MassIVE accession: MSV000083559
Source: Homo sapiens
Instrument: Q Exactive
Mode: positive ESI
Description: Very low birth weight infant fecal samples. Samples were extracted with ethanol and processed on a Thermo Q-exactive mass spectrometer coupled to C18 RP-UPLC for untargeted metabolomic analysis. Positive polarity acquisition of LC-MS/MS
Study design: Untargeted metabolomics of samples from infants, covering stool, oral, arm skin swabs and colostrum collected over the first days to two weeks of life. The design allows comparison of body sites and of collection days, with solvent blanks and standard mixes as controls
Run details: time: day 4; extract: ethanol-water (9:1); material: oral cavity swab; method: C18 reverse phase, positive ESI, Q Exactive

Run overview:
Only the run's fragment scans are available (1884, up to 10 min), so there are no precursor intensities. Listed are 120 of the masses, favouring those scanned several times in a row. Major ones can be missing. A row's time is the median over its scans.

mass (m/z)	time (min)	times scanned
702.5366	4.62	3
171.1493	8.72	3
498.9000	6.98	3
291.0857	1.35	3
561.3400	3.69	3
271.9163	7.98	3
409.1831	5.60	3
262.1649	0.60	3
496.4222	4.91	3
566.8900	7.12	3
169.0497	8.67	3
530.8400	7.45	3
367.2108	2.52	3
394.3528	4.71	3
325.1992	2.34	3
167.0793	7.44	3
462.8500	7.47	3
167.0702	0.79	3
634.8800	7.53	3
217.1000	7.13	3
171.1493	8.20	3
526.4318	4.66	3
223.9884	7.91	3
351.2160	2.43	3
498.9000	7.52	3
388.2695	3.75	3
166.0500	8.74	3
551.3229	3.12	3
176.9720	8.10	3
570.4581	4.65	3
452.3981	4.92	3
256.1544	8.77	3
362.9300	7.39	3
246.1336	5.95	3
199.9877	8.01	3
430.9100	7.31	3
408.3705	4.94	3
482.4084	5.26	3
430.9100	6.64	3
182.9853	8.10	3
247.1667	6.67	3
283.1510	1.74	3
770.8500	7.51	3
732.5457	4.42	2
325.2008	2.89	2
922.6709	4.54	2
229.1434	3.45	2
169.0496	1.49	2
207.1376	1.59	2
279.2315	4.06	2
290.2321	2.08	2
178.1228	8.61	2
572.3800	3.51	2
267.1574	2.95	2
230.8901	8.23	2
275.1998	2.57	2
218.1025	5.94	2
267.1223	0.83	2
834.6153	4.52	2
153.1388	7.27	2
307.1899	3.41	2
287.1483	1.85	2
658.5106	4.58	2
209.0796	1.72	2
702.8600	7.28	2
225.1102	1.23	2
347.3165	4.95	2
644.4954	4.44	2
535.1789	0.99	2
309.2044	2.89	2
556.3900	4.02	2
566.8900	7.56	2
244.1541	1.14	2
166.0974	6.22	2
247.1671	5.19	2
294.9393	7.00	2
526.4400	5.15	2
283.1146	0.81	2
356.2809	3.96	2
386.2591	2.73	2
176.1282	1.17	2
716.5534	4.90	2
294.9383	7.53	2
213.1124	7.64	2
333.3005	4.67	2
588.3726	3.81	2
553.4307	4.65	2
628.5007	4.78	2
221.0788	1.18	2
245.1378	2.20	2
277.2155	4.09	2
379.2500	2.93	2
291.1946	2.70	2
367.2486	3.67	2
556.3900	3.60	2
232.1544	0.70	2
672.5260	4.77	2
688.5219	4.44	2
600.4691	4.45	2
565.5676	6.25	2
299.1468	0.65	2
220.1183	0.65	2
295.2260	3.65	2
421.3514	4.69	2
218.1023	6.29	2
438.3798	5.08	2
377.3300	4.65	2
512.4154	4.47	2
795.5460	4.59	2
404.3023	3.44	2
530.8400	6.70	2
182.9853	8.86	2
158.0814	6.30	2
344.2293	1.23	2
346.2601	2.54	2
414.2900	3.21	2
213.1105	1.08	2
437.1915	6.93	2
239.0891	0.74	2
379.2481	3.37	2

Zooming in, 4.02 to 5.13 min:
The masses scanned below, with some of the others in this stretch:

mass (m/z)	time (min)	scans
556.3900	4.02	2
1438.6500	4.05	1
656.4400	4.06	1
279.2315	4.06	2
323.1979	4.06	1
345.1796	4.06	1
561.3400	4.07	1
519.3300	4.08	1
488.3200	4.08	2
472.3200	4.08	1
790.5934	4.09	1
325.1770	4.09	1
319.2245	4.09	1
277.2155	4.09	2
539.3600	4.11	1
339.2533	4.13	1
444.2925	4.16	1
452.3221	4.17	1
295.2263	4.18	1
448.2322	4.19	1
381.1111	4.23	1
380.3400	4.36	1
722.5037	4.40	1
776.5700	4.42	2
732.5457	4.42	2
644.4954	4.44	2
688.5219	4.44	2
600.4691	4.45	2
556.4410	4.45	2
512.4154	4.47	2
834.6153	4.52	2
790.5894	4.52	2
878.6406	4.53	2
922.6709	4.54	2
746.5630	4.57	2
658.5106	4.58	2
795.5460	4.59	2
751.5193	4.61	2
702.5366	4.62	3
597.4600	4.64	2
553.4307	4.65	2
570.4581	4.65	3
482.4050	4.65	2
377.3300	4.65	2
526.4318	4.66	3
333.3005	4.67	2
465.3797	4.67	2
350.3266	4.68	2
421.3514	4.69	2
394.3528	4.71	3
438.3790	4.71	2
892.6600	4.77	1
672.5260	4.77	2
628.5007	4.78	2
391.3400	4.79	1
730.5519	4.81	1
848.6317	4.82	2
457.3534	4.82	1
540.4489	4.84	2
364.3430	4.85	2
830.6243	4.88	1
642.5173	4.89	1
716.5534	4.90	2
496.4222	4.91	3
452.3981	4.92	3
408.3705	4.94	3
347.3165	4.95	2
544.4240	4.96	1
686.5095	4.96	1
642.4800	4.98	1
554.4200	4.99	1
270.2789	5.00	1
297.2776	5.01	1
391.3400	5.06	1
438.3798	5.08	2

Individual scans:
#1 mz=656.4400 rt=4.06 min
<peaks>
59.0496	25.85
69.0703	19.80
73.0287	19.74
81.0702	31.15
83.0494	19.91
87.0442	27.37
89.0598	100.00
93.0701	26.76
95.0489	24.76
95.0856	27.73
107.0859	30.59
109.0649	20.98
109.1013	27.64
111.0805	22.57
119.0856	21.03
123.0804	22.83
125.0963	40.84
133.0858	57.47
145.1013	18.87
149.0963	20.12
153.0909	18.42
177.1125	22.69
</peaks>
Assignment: Fragments with one fitting formula: 149.0963 C10H13O+, 145.1013 C11H13+, 125.0963 C8H13O+, 119.0856 C9H11+, 109.1013 C8H13+, 109.0649 C7H9O+, 107.0859 C8H11+, 95.0856 C7H11+, 93.0701 C7H9+, 89.0598 C4H9O2+, 87.0442 C4H7O2+, 83.0494 C5H7O+, 81.0702 C6H9+, 73.0287 C3H5O2+, 69.0703 C5H9+, 59.0496 C3H7O+. Tentative formulas, best first: C35H62NO10+ 0.14. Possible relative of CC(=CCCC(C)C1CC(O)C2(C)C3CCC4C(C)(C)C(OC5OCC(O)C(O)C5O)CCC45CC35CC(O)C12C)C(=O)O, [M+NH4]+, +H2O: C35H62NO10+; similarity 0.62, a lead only.

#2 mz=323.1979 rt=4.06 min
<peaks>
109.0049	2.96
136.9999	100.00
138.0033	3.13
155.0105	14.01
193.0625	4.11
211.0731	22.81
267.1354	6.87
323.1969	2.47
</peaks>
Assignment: Likely butyl 3-dibutoxyphosphorylpropanoate, CCCCOC(=O)CCP(=O)(OCCCC)OCCCC (C15H31O5P, [M+H]+). (p = 0.73). Class: Organic phosphonic acids and derivatives.
Chance of each structure for C15H31O5P [M+H]+:
- 73% butyl 3-dibutoxyphosphorylpropanoate, CCCCOC(=O)CCP(=O)(OCCCC)OCCCC
- 27% not listed
Annotated peaks:
- m/z 136.9999 C3H6O4P+
- m/z 155.0105 C3H8O5P+
- m/z 193.0625 C7H14O4P+
- m/z 211.0731 C7H16O5P+
- m/z 267.1354 C11H24O5P+
- m/z 323.1969 C15H32O5P+ precursor

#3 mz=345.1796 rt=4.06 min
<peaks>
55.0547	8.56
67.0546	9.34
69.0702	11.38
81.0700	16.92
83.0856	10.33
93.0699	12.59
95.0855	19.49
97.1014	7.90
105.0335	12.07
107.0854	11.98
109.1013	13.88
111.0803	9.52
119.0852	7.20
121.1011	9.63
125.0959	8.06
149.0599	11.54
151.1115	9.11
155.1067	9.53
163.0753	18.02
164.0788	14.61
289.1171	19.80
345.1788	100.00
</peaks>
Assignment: Elutes with scan 2, and the two masses fit one molecule, C15H31O5P, as [M+H]+ there and [M+Na]+ here. From this scan alone: Mass differences fit C4H8 to 289.1171. Fragments with one fitting formula: 121.1011 C9H13+, 119.0852 C9H11+, 109.1013 C8H13+, 107.0854 C8H11+, 97.1014 C7H13+, 95.0855 C7H11+, 93.0699 C7H9+, 83.0856 C6H11+, 81.0700 C6H9+, 69.0702 C5H9+, 67.0546 C5H7+, 55.0547 C4H7+. Tentative formulas, best first: C19H25N2O4+ 0.16.

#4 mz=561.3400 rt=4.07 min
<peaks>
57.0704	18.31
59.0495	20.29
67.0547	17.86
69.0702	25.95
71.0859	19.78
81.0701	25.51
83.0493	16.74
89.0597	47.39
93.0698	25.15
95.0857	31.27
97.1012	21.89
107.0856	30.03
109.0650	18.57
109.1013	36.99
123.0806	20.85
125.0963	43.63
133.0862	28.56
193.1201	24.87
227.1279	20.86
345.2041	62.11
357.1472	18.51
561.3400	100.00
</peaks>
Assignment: Likely formula C30H50O8 ([M+Na]+, ion C30H50NaO8+). A better scan would help confirm this. (p = 0.89).
Annotated peaks:
- m/z 57.0704 C4H9+
- m/z 59.0495 C3H7O+
- m/z 67.0547 C5H7+
- m/z 69.0702 C5H9+
- m/z 71.0859 C5H11+
- m/z 81.0701 C6H9+
- m/z 83.0493 C5H7O+
- m/z 93.0698 C7H9+
- m/z 95.0857 C7H11+
- m/z 97.1012 C7H13+
- m/z 107.0856 C8H11+
- m/z 109.0650 C7H9O+
- m/z 109.1013 C8H13+
- m/z 125.0963 C8H13O+
- m/z 193.1201 C10H18NaO2+
- m/z 227.1279 C12H19O4+
- m/z 345.2041 C19H30NaO4+
- m/z 561.3400 C30H50NaO8+ precursor

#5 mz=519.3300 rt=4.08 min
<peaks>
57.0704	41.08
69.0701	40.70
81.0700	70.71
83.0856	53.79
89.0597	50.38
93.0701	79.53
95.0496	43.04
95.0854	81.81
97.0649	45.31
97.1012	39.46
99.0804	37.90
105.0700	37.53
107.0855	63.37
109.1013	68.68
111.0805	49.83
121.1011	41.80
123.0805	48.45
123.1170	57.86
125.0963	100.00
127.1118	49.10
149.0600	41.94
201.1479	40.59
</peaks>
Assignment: Fragments with one fitting formula: 125.0963 C8H13O+, 123.1170 C9H15+, 121.1011 C9H13+, 109.1013 C8H13+, 107.0855 C8H11+, 105.0700 C8H9+, 97.1012 C7H13+, 97.0649 C6H9O+, 95.0854 C7H11+, 95.0496 C6H7O+, 93.0701 C7H9+, 89.0597 C4H9O2+, 83.0856 C6H11+, 81.0700 C6H9+, 69.0701 C5H9+, 57.0704 C4H9+. Tentative formulas, best first: C30H47O7+ 0.45. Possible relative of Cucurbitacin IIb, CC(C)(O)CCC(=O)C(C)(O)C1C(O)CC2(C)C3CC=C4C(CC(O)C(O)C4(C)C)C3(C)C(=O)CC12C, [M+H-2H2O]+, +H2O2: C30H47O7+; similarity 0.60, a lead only.

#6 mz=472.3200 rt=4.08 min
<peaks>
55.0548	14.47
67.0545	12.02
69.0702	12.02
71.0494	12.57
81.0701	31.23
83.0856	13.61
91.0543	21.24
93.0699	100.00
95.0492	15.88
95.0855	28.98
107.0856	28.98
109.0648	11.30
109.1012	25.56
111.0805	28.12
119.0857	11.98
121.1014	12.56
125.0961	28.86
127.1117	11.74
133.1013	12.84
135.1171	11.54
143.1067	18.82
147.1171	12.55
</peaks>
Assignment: Tentative formulas, best first: C32H42NO2+ 0.63. If C32H42NO2+: assigned ions: 147.1171 C11H15+, 143.1067 C8H15O2+, 135.1171 C10H15+, 133.1013 C10H13+, 127.1117 C8H15O+, 125.0961 C8H13O+, 121.1014 C9H13+, 119.0857 C9H11+, 111.0805 C7H11O+, 109.1012 C8H13+, 109.0648 C7H9O+, 107.0856 C8H11+, 95.0855 C7H11+, 95.0492 C6H7O+, 93.0699 C7H9+, 91.0543 C7H7+, 83.0856 C6H11+, 81.0701 C6H9+, 71.0494 C4H7O+, 69.0702 C5H9+, 67.0545 C5H7+, 55.0548 C4H7+.

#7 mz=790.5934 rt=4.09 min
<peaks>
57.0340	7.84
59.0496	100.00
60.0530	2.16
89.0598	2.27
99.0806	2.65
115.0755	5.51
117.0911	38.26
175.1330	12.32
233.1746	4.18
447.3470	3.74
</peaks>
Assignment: Likely CC(O)COC(C)COC(C)COC(C)COC(C)COC(C)COC(C)COC(C)COC(C)COC(C)COC(C)COC(C)COC(C)CO (C39H80O14, [M+NH4]+). (p = 0.77). Class: Organooxygen compounds.
Chance of each structure for C39H80O14 [M+NH4]+:
- 77% CC(O)COC(C)COC(C)COC(C)COC(C)COC(C)COC(C)COC(C)COC(C)COC(C)COC(C)COC(C)COC(C)CO
- 23% not listed
Annotated peaks:
- m/z 57.0340 C3H5O+
- m/z 59.0496 C3H7O+
- m/z 115.0755 C6H11O2+
- m/z 117.0911 C6H13O2+
- m/z 175.1330 C9H19O3+
- m/z 233.1746 C12H25O4+

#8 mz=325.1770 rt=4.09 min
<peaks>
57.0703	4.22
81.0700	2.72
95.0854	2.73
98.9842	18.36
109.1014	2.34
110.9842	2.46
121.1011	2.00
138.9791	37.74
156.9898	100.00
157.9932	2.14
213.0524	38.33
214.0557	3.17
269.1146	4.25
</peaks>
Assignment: Likely formula C14H29O6P ([M+H]+, ion C14H30O6P+). (p = 0.90).
Annotated peaks:
- m/z 57.0703 C4H9+
- m/z 98.9842 H4O4P+
- m/z 138.9791 C2H4O5P+
- m/z 156.9898 C2H6O6P+
- m/z 213.0524 C6H14O6P+
- m/z 269.1146 C10H22O6P+

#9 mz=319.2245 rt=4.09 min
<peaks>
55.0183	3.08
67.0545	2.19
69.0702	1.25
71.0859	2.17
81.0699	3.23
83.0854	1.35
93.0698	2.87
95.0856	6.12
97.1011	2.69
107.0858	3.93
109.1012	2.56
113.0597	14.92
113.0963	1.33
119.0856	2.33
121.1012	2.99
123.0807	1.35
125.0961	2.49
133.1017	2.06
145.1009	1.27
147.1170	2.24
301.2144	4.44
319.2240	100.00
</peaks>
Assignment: Likely formula C18H32O3 ([M+Na]+, ion C18H32NaO3+). A better scan would help confirm this. (p = 0.85).
Annotated peaks:
- m/z 55.0183 C3H3O+
- m/z 67.0545 C5H7+
- m/z 69.0702 C5H9+
- m/z 71.0859 C5H11+
- m/z 81.0699 C6H9+
- m/z 83.0854 C6H11+
- m/z 93.0698 C7H9+
- m/z 95.0856 C7H11+
- m/z 97.1011 C7H13+
- m/z 107.0858 C8H11+
- m/z 109.1012 C8H13+
- m/z 113.0597 C6H9O2+
- m/z 113.0963 C7H13O+
- m/z 119.0856 C9H11+
- m/z 121.1012 C9H13+
- m/z 125.0961 C8H13O+
- m/z 133.1017 C10H13+
- m/z 145.1009 C11H13+
- m/z 147.1170 C11H15+
- m/z 301.2144 C18H30NaO2+
- m/z 319.2240 C18H32NaO3+ precursor

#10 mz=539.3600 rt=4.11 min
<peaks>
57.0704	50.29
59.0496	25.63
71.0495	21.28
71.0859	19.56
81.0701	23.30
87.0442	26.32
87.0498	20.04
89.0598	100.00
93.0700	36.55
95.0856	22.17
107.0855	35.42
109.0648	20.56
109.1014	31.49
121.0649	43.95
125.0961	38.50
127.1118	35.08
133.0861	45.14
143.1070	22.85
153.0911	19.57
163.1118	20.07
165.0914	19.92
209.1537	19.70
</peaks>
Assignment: Elutes with scan 4, and together they fit one molecule, C30H50O8, as [M+Na]+ there and [M+H]+ here. So this ion is probably C30H51O8+.
Annotated peaks:
- m/z 57.0704 C4H9+
- m/z 59.0496 C3H7O+
- m/z 71.0495 C4H7O+
- m/z 71.0859 C5H11+
- m/z 81.0701 C6H9+
- m/z 87.0442 C4H7O2+
- m/z 93.0700 C7H9+
- m/z 95.0856 C7H11+
- m/z 107.0855 C8H11+
- m/z 109.0648 C7H9O+
- m/z 109.1014 C8H13+
- m/z 121.0649 C8H9O+
- m/z 125.0961 C8H13O+
- m/z 127.1118 C8H15O+
- m/z 143.1070 C8H15O2+
- m/z 153.0911 C9H13O2+
- m/z 163.1118 C11H15O+
- m/z 165.0914 C10H13O2+
- m/z 209.1537 C13H21O2+

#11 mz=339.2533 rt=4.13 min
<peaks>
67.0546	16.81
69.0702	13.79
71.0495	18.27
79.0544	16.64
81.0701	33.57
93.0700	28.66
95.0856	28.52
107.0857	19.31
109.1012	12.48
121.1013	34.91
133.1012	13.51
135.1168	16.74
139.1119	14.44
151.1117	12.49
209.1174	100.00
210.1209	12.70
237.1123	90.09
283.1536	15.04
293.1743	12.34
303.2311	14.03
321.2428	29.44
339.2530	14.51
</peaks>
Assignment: Composition C20H35O4+; not identified further. (p = 1.00).
Annotated peaks:
- m/z 67.0546 C5H7+
- m/z 69.0702 C5H9+
- m/z 71.0495 C4H7O+
- m/z 79.0544 C6H7+
- m/z 81.0701 C6H9+
- m/z 93.0700 C7H9+
- m/z 95.0856 C7H11+
- m/z 107.0857 C8H11+
- m/z 109.1012 C8H13+
- m/z 121.1013 C9H13+
- m/z 133.1012 C10H13+
- m/z 135.1168 C10H15+
- m/z 139.1119 C9H15O+
- m/z 151.1117 C10H15O+
- m/z 209.1174 C12H17O3+
- m/z 303.2311 C20H31O2+
- m/z 321.2428 C20H33O3+
- m/z 339.2530 C20H35O4+ precursor

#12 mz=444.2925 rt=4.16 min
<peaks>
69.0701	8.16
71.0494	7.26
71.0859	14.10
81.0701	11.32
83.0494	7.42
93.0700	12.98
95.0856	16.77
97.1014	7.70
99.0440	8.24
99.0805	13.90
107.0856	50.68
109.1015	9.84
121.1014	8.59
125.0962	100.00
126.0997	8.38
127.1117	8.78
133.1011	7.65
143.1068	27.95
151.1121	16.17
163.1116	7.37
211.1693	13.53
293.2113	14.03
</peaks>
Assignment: Likely formula C23H38O7 ([M+NH4]+, ion C23H42NO7+). (p = 0.96).
Annotated peaks:
- m/z 69.0701 C5H9+
- m/z 71.0494 C4H7O+
- m/z 71.0859 C5H11+
- m/z 81.0701 C6H9+
- m/z 83.0494 C5H7O+
- m/z 93.0700 C7H9+
- m/z 95.0856 C7H11+
- m/z 97.1014 C7H13+
- m/z 99.0440 C5H7O2+
- m/z 99.0805 C6H11O+
- m/z 107.0856 C8H11+
- m/z 109.1015 C8H13+
- m/z 121.1014 C9H13+
- m/z 125.0962 C8H13O+
- m/z 127.1117 C8H15O+
- m/z 133.1011 C10H13+
- m/z 143.1068 C8H15O2+
- m/z 151.1121 C10H15O+
- m/z 163.1116 C11H15O+
- m/z 211.1693 C13H23O2+
- m/z 293.2113 C18H29O3+

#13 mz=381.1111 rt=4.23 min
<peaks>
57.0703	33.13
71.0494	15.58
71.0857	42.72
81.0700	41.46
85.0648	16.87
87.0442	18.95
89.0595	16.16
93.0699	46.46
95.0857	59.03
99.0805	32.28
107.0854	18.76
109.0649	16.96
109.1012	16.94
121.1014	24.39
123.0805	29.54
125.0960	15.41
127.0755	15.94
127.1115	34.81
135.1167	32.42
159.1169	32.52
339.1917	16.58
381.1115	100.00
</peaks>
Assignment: Best formula C20H22O5 as [M+K]+; not identified further.
Annotated peaks:
- m/z 57.0703 C4H9+
- m/z 71.0494 C4H7O+
- m/z 71.0857 C5H11+
- m/z 81.0700 C6H9+
- m/z 85.0648 C5H9O+
- m/z 87.0442 C4H7O2+
- m/z 93.0699 C7H9+
- m/z 95.0857 C7H11+
- m/z 99.0805 C6H11O+
- m/z 107.0854 C8H11+
- m/z 109.0649 C7H9O+
- m/z 109.1012 C8H13+
- m/z 121.1014 C9H13+
- m/z 125.0960 C8H13O+
- m/z 127.0755 C7H11O2+
- m/z 127.1115 C8H15O+
- m/z 135.1167 C10H15+
- m/z 159.1169 C12H15+
- m/z 381.1115 C20H22KO5+ precursor

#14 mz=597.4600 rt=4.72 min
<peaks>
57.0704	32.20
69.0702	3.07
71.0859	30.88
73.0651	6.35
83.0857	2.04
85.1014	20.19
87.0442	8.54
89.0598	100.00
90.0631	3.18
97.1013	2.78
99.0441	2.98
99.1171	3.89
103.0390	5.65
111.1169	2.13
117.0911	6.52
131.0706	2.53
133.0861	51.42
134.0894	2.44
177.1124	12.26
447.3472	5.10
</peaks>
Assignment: Likely formula C31H64O10 ([M+H]+, ion C31H65O10+). (p = 0.99).
Chance of each structure for C31H64O10 [M+H]+:
- 29% CCCCCCCCCCCCCOCCOCCOCCOCCOCCOCCOCCOCCOCCO
- 6% CC(C)CCCCCCCCCCOCCOCCOCCOCCOCCOCCOCCOCCOCCO
- 3% CCCCCCCCCCC(C)COCCOCCOCCOCCOCCOCCOCCOCCOCCO
- 62% not listed
Annotated peaks:
- m/z 57.0704 C4H9+
- m/z 71.0859 C5H11+
- m/z 73.0651 C4H9O+
- m/z 85.1014 C6H13+
- m/z 87.0442 C4H7O2+
- m/z 89.0598 C4H9O2+
- m/z 103.0390 C4H7O3+
- m/z 117.0911 C6H13O2+
- m/z 133.0861 C6H13O3+
- m/z 177.1124 C8H17O4+

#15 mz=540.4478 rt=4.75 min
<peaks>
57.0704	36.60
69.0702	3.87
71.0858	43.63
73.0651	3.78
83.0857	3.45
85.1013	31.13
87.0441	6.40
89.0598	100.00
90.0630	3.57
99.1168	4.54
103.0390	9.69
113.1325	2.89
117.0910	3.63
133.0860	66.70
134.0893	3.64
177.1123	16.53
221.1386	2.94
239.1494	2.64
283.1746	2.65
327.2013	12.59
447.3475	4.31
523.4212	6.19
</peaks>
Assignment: Likely formula C28H58O8 ([M+NH4]+, ion C28H62NO8+). (p = 0.99).
Chance of each structure for C28H58O8 [M+NH4]+:
- 48% CCCCCCCCCCCCCCOCCOCCOCCOCCOCCOCCOCCO
- 52% not listed
Annotated peaks:
- m/z 57.0704 C4H9+
- m/z 71.0858 C5H11+
- m/z 85.1013 C6H13+
- m/z 87.0441 C4H7O2+
- m/z 99.1168 C7H15+
- m/z 103.0390 C4H7O3+
- m/z 327.2013 C14H31O8+
- m/z 523.4212 C28H59O8+

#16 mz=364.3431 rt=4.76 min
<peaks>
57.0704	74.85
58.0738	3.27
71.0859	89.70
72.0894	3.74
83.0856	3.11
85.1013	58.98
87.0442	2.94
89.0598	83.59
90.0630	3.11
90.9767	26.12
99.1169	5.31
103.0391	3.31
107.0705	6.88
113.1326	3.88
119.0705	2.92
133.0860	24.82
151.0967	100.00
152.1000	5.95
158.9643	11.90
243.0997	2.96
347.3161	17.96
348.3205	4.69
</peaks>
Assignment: Likely formula C20H42O4 ([M+NH4]+, ion C20H46NO4+). (p = 0.99).
Chance of each structure for C20H42O4 [M+NH4]+:
- 44% 2-[2-(2-tetradecoxyethoxy)ethoxy]ethanol, CCCCCCCCCCCCCCOCCOCCOCCO
- 56% not listed
Annotated peaks:
- m/z 57.0704 C4H9+
- m/z 71.0859 C5H11+
- m/z 85.1013 C6H13+
- m/z 99.1169 C7H15+
- m/z 107.0705 C4H11O3+
- m/z 151.0967 C6H15O4+
- m/z 347.3161 C20H43O4+

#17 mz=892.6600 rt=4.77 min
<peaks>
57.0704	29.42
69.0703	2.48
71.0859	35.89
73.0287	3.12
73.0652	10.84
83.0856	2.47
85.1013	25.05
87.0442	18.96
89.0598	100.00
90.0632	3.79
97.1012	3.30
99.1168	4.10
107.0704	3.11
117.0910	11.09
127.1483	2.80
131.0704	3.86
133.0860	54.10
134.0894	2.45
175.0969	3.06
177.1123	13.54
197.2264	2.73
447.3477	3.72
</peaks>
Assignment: Likely formula C44H90O16 ([M+NH4]+, ion C44H94NO16+). (p = 0.94).
Annotated peaks:
- m/z 57.0704 C4H9+
- m/z 71.0859 C5H11+
- m/z 73.0652 C4H9O+
- m/z 85.1013 C6H13+
- m/z 87.0442 C4H7O2+
- m/z 89.0598 C4H9O2+
- m/z 99.1168 C7H15+
- m/z 117.0910 C6H13O2+
- m/z 133.0860 C6H13O3+
- m/z 177.1123 C8H17O4+

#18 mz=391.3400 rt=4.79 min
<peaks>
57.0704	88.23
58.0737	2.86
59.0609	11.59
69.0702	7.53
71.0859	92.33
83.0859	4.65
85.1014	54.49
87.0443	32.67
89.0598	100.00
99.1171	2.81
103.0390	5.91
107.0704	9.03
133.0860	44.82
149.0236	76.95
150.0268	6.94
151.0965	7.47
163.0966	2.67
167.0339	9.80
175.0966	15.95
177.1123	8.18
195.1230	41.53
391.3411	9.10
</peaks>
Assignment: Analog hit: 3,6,9,12-Tetraoxatetracosan-1-ol | CCCCCCCCCCCCOCCOCCOCCOCCO | [M+H]+ | delta +28.0313 | +C2H4. 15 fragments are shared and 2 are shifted. Ion C22H47O5+, neutral C22H46O5. Reads as C2H4 more (chain two carbons longer, or two methyls). The formula is firmer than the structure.
Annotated peaks:
- m/z 57.0704 C4H9+
- m/z 69.0702 C5H9+
- m/z 71.0859 C5H11+
- m/z 83.0859 C6H11+
- m/z 85.1014 C6H13+
- m/z 87.0443 C4H7O2+
- m/z 99.1171 C7H15+
- m/z 107.0704 C4H11O3+
- m/z 151.0965 C6H15O4+
- m/z 195.1230 C8H19O5+
- m/z 391.3411 C22H47O5+ precursor

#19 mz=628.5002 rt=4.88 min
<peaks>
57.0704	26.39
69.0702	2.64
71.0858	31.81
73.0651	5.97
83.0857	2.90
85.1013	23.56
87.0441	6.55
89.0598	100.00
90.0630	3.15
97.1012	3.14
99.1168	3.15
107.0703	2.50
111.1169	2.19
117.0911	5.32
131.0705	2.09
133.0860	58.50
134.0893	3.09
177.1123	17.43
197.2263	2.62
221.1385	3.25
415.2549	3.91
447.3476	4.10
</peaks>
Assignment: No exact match. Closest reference: Polidocanol, CCCCCCCCCCCCOCCOCCOCCOCCOCCOCCOCCOCCOCCO ([M+NH4]+ 600.4681), shifted by +28.0313 (+C2H4). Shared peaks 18, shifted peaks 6. So [M+NH4]+ of C32H66O10. Suggests C2H4 more (chain two carbons longer, or two methyls).
Annotated peaks:
- m/z 57.0704 C4H9+
- m/z 69.0702 C5H9+
- m/z 71.0858 C5H11+
- m/z 73.0651 C4H9O+
- m/z 83.0857 C6H11+
- m/z 85.1013 C6H13+
- m/z 87.0441 C4H7O2+
- m/z 89.0598 C4H9O2+
- m/z 97.1012 C7H13+
- m/z 99.1168 C7H15+
- m/z 107.0703 C4H11O3+
- m/z 111.1169 C8H15+
- m/z 117.0911 C6H13O2+
- m/z 131.0705 C6H11O3+
- m/z 133.0860 C6H13O3+
- m/z 177.1123 C8H17O4+
- m/z 197.2263 C14H29+
- m/z 221.1385 C10H21O5+
- m/z 415.2549 C18H39O10+

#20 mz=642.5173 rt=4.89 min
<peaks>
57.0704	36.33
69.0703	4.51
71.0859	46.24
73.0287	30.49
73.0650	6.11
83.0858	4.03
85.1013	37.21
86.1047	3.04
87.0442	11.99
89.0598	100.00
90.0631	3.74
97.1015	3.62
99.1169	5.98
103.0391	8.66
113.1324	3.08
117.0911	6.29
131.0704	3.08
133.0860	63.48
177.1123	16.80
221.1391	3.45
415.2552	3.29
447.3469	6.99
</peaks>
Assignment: Likely formula C33H68O10 ([M+NH4]+, ion C33H72NO10+). (p = 0.99).
Annotated peaks:
- m/z 57.0704 C4H9+
- m/z 69.0703 C5H9+
- m/z 71.0859 C5H11+
- m/z 73.0287 C3H5O2+
- m/z 73.0650 C4H9O+
- m/z 83.0858 C6H11+
- m/z 85.1013 C6H13+
- m/z 87.0442 C4H7O2+
- m/z 89.0598 C4H9O2+
- m/z 99.1169 C7H15+
- m/z 103.0391 C4H7O3+
- m/z 117.0911 C6H13O2+
- m/z 133.0860 C6H13O3+
- m/z 177.1123 C8H17O4+

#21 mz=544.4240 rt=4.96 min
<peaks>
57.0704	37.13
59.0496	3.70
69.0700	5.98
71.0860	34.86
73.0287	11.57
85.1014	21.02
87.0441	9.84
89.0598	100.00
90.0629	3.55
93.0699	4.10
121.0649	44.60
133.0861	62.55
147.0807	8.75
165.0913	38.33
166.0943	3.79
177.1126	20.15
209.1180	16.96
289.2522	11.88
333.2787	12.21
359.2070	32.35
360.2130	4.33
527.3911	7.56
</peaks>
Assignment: Likely formula C30H54O7 ([M+NH4]+, ion C30H58NO7+). (p = 0.99). Class: Benzene and substituted derivatives.
Annotated peaks:
- m/z 57.0704 C4H9+
- m/z 69.0700 C5H9+
- m/z 71.0860 C5H11+
- m/z 73.0287 C3H5O2+
- m/z 85.1014 C6H13+
- m/z 87.0441 C4H7O2+
- m/z 93.0699 C7H9+
- m/z 121.0649 C8H9O+
- m/z 147.0807 C10H11O+
- m/z 165.0913 C10H13O2+
- m/z 209.1180 C12H17O3+
- m/z 289.2522 C20H33O+
- m/z 359.2070 C18H31O7+

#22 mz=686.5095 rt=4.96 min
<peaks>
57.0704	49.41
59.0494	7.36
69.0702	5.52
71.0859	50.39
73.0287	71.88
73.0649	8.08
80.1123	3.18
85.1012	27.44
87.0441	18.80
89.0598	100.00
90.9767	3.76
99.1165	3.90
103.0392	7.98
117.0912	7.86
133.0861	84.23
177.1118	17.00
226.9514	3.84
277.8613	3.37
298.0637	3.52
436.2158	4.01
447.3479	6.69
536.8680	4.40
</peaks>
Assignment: Likely formula C34H68O12 ([M+NH4]+, ion C34H72NO12+). (p = 0.98). Class: Carboxylic acids and derivatives.
Chance of each structure for C34H68O12 [M+NH4]+:
- 17% CCCCCCCCCCCCCOCCOCCOCCOCCOCCOCCOCCOCCOCCOCCC(=O)O
- 12% CCCCCCCCCCCCCOCCOCCOCCOCCOCCOCCOCCOCCOCCOCCOC=O (in silico)
- 71% not listed
Annotated peaks:
- m/z 57.0704 C4H9+
- m/z 59.0494 C3H7O+
- m/z 69.0702 C5H9+
- m/z 71.0859 C5H11+
- m/z 73.0287 C3H5O2+
- m/z 73.0649 C4H9O+
- m/z 85.1012 C6H13+
- m/z 87.0441 C4H7O2+
- m/z 89.0598 C4H9O2+
- m/z 103.0392 C4H7O3+
- m/z 117.0912 C6H13O2+
- m/z 133.0861 C6H13O3+
- m/z 177.1118 C8H17O4+

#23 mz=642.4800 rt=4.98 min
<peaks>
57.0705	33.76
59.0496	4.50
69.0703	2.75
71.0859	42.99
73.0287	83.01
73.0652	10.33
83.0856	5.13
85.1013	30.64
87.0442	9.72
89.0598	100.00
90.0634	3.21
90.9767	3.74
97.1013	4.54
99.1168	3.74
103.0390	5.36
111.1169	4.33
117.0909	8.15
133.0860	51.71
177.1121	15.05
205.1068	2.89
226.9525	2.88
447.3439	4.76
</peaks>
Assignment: Likely formula C32H64O11 ([M+NH4]+, ion C32H68NO11+). (p = 0.98).
Chance of each structure for C32H64O11 [M+NH4]+:
- 15% CCCCCCCCCCCCCOCCOCCOCCOCCOCCOCCOCCOCCOCCOC=O (in silico)
- 5% CCCCCCCCCCCCCOCCOCCOCCOCCOCCOCCOCCOCCOCCC(=O)O
- 80% not listed
Annotated peaks:
- m/z 57.0705 C4H9+
- m/z 59.0496 C3H7O+
- m/z 71.0859 C5H11+
- m/z 73.0287 C3H5O2+
- m/z 73.0652 C4H9O+
- m/z 83.0856 C6H11+
- m/z 85.1013 C6H13+
- m/z 87.0442 C4H7O2+
- m/z 89.0598 C4H9O2+
- m/z 97.1013 C7H13+
- m/z 103.0390 C4H7O3+
- m/z 111.1169 C8H15+
- m/z 117.0909 C6H13O2+
- m/z 133.0860 C6H13O3+
- m/z 177.1121 C8H17O4+

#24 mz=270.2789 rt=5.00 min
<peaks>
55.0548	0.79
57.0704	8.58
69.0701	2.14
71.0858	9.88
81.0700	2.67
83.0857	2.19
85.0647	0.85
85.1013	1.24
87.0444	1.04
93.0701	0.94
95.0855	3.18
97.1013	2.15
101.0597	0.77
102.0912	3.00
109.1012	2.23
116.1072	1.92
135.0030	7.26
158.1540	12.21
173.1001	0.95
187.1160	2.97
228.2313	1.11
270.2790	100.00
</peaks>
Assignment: Likely formula C17H35NO ([M+H]+, ion C17H36NO+). (p = 0.92).
Annotated peaks:
- m/z 55.0548 C4H7+
- m/z 57.0704 C4H9+
- m/z 69.0701 C5H9+
- m/z 71.0858 C5H11+
- m/z 81.0700 C6H9+
- m/z 83.0857 C6H11+
- m/z 85.0647 C5H9O+
- m/z 85.1013 C6H13+
- m/z 93.0701 C7H9+
- m/z 95.0855 C7H11+
- m/z 97.1013 C7H13+
- m/z 102.0912 C5H12NO+
- m/z 109.1012 C8H13+
- m/z 116.1072 C6H14NO+
- m/z 158.1540 C9H20NO+
- m/z 228.2313 C14H30NO+
- m/z 270.2790 C17H36NO+ precursor

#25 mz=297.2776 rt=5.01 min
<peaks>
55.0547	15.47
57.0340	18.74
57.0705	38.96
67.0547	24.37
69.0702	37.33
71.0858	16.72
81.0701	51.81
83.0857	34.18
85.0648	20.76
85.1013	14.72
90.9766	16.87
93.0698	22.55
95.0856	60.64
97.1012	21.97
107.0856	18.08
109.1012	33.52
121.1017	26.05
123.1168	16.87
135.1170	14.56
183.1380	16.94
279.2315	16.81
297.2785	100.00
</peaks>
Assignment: Likely formula C19H36O2 ([M+H]+, ion C19H37O2+). (p = 0.73).
Annotated peaks:
- m/z 55.0547 C4H7+
- m/z 57.0340 C3H5O+
- m/z 57.0705 C4H9+
- m/z 67.0547 C5H7+
- m/z 69.0702 C5H9+
- m/z 71.0858 C5H11+
- m/z 81.0701 C6H9+
- m/z 83.0857 C6H11+
- m/z 85.0648 C5H9O+
- m/z 85.1013 C6H13+
- m/z 93.0698 C7H9+
- m/z 95.0856 C7H11+
- m/z 97.1012 C7H13+
- m/z 107.0856 C8H11+
- m/z 109.1012 C8H13+
- m/z 121.1017 C9H13+
- m/z 123.1168 C9H15+
- m/z 135.1170 C10H15+
- m/z 183.1380 C11H19O2+
- m/z 297.2785 C19H37O2+ precursor

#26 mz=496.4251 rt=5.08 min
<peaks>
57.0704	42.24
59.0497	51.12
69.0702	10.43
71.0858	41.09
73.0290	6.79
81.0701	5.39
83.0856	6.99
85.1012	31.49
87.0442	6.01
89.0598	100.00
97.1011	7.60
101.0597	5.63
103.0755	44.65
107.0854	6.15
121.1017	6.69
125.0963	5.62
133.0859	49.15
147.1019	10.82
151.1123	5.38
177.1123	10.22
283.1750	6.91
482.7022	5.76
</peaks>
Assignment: Fragments with one fitting formula: 151.1123 C10H15O+, 147.1019 C7H15O3+, 125.0963 C8H13O+, 121.1017 C9H13+, 107.0854 C8H11+, 97.1011 C7H13+, 89.0598 C4H9O2+, 87.0442 C4H7O2+, 85.1012 C6H13+, 83.0856 C6H11+, 81.0701 C6H9+, 73.0290 C3H5O2+, 71.0858 C5H11+, 69.0702 C5H9+, 59.0497 C3H7O+, 57.0704 C4H9+.

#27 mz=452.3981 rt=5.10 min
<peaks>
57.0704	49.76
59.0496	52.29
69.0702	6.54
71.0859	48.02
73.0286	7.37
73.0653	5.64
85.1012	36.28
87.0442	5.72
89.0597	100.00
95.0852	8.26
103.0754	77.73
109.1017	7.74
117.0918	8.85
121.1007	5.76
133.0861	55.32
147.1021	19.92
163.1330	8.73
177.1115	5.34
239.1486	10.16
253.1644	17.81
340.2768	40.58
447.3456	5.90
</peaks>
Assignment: Best ion formula, uncertain: C24H54NO6+. (p = 0.64).
Chance of each structure for C24H50O6 [M+NH4]+:
- 26% CCCCCCCCCCCCCOCCOCCOCCOCCOCCOC
- 5% CCCCCCCCCCCCCCOCCOCCOCCOCCOCCO
- 69% not listed
Annotated peaks:
- m/z 57.0704 C4H9+
- m/z 59.0496 C3H7O+
- m/z 69.0702 C5H9+
- m/z 71.0859 C5H11+
- m/z 73.0286 C3H5O2+
- m/z 73.0653 C4H9O+
- m/z 85.1012 C6H13+
- m/z 87.0442 C4H7O2+
- m/z 95.0852 C7H11+
- m/z 103.0754 C5H11O2+
- m/z 109.1017 C8H13+
- m/z 117.0918 C6H13O2+
- m/z 121.1007 C9H13+
- m/z 147.1021 C7H15O3+
- m/z 163.1330 C8H19O3+
- m/z 239.1486 C10H23O6+
- m/z 253.1644 C11H25O6+

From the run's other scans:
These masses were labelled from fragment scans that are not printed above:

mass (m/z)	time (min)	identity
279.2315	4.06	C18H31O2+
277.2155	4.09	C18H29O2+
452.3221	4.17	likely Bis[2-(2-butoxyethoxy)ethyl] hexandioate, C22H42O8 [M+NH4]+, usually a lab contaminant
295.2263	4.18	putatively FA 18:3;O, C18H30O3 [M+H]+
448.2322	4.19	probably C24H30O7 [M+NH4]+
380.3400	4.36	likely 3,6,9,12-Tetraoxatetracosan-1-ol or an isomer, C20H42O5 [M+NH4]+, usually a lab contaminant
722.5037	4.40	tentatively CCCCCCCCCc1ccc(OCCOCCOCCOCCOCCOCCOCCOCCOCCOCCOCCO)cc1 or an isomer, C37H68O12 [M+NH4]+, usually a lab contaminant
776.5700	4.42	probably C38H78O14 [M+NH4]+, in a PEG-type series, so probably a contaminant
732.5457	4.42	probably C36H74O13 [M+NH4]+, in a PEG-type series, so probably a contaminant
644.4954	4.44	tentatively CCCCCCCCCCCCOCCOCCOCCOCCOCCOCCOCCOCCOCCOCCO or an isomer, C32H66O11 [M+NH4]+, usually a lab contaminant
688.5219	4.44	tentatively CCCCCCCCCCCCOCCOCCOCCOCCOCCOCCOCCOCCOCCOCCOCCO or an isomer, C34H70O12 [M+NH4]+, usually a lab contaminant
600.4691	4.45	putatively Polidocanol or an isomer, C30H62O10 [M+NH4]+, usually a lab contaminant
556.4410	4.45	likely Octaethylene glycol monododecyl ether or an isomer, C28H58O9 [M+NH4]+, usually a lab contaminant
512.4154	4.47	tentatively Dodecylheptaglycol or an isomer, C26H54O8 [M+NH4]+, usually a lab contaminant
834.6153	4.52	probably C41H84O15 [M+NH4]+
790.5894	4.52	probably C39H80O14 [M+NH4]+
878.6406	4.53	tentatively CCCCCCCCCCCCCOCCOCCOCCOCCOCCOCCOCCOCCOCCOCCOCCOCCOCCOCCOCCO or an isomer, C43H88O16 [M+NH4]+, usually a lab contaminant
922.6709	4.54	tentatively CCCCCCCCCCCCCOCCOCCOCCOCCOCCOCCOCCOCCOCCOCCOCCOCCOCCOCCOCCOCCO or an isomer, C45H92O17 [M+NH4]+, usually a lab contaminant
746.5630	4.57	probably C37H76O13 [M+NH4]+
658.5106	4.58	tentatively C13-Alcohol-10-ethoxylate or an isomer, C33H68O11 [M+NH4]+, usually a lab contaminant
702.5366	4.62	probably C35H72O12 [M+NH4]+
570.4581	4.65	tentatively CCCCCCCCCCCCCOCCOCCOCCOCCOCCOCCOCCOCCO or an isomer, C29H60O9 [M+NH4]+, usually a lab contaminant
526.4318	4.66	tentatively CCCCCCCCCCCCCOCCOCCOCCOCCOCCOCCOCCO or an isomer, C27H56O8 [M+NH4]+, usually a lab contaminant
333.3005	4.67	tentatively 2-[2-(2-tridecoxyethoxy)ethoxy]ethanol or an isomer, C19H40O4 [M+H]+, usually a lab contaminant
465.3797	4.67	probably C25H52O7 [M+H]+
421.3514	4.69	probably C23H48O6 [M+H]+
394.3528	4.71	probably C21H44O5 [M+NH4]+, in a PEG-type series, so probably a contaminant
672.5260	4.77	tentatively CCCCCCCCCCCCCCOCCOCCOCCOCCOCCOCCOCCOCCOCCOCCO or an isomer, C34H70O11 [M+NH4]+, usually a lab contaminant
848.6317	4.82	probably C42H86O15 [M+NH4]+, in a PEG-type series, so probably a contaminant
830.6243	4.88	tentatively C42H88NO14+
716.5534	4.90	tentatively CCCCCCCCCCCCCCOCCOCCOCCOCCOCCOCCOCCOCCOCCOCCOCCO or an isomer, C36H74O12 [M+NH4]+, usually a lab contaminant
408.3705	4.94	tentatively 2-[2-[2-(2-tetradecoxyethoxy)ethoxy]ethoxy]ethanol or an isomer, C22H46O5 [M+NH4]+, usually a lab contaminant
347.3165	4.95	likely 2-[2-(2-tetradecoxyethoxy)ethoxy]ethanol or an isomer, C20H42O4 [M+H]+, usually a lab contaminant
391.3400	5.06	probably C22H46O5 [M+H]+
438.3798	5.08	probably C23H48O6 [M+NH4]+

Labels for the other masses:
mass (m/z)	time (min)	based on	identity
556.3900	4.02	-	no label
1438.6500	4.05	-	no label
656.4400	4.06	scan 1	no label
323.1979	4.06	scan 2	likely butyl 3-dibutoxyphosphorylpropanoate, C15H31O5P [M+H]+, usually a lab contaminant
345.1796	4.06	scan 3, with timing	probably [M+Na]+ of the molecule that gives 323.1979 (likely butyl 3-dibutoxyphosphorylpropanoate), usually a lab contaminant
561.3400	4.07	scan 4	probably C30H50O8 [M+Na]+
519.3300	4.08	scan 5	no label
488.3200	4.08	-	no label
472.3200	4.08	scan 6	no label
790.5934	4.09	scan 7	likely CC(O)COC(C)COC(C)COC(C)COC(C)COC(C)COC(C)COC(C)COC(C)COC(C)COC(C)COC(C)COC(C)CO, C39H80O14 [M+NH4]+, usually a lab contaminant
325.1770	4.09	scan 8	probably C14H29O6P [M+H]+
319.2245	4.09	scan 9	probably C18H32O3 [M+Na]+
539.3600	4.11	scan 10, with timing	probably [M+H]+ of the molecule that gives 561.3400 (C30H50O8)
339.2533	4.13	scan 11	C20H35O4+
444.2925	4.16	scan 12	probably C23H38O7 [M+NH4]+
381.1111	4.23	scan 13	probably C20H22O5 [M+K]+
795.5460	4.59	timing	probably [M+Na]+ of the molecule that gives 790.5894 (C39H80O14)
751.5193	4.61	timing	probably [M+Na]+ of the molecule that gives 746.5630 (C37H76O13)
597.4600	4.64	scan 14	probably C31H64O10 [M+H]+
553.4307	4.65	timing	probably [M+H]+ of the molecule that gives 570.4581 (tentatively CCCCCCCCCCCCCOCCOCCOCCOCCOCCOCCOCCOCCO or an isomer), usually a lab contaminant
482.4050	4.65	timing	probably [M+NH4]+ of the molecule that gives 465.3797 (C25H52O7)
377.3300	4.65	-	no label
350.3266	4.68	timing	probably [M+NH4]+ of the molecule that gives 333.3005 (tentatively 2-[2-(2-tridecoxyethoxy)ethoxy]ethanol or an isomer), usually a lab contaminant
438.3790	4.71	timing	probably [M+NH4]+ of the molecule that gives 421.3514 (C23H48O6)
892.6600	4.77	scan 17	probably C44H90O16 [M+NH4]+, in a PEG-type series, so probably a contaminant
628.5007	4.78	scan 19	probably C32H66O10 [M+NH4]+, in a PEG-type series, so probably a contaminant
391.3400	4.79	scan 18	probably C22H46O5 [M+H]+
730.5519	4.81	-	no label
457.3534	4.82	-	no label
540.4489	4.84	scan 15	probably C28H58O8 [M+NH4]+, in a PEG-type series, so probably a contaminant
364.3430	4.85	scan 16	probably C20H42O4 [M+NH4]+
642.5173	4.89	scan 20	probably C33H68O10 [M+NH4]+
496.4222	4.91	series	likely a PEG-type polymer or detergent, one of a series 44.026 Da apart in neutral mass
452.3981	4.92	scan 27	tentatively C24H54NO6+
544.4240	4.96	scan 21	probably C30H54O7 [M+NH4]+
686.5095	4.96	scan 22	probably C34H68O12 [M+NH4]+
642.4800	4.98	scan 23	probably C32H64O11 [M+NH4]+
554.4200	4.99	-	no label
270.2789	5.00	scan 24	probably C17H35NO [M+H]+
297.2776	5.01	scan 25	probably C19H36O2 [M+H]+

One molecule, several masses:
- At 4.06 min, 2 masses probably come from one molecule, likely butyl 3-dibutoxyphosphorylpropanoate (C15H31O5P), usually a lab contaminant: 323.1979 [M+H]+ and 345.1796 [M+Na]+.
- At 4.07 min, 2 masses probably come from one molecule, C30H50O8: 561.3400 [M+Na]+ and 539.3600 [M+H]+.
- At 4.52 min, 2 masses probably come from one molecule, C39H80O14: 790.5894 [M+NH4]+ and 795.5460 [M+Na]+.
- At 4.57 min, 2 masses probably come from one molecule, C37H76O13: 746.5630 [M+NH4]+ and 751.5193 [M+Na]+.
- At 4.65 min, 2 masses probably come from one molecule, tentatively CCCCCCCCCCCCCOCCOCCOCCOCCOCCOCCOCCOCCO or an isomer (C29H60O9), usually a lab contaminant: 570.4581 [M+NH4]+ and 553.4307 [M+H]+.
- At 4.67 min, 2 masses probably come from one molecule, tentatively 2-[2-(2-tridecoxyethoxy)ethoxy]ethanol or an isomer (C19H40O4), usually a lab contaminant: 333.3005 [M+H]+ and 350.3266 [M+NH4]+.
- At 4.67 min, 2 masses probably come from one molecule, C25H52O7: 465.3797 [M+H]+ and 482.4050 [M+NH4]+.
- At 4.69 min, 2 masses probably come from one molecule, C23H48O6: 421.3514 [M+H]+ and 438.3790 [M+NH4]+.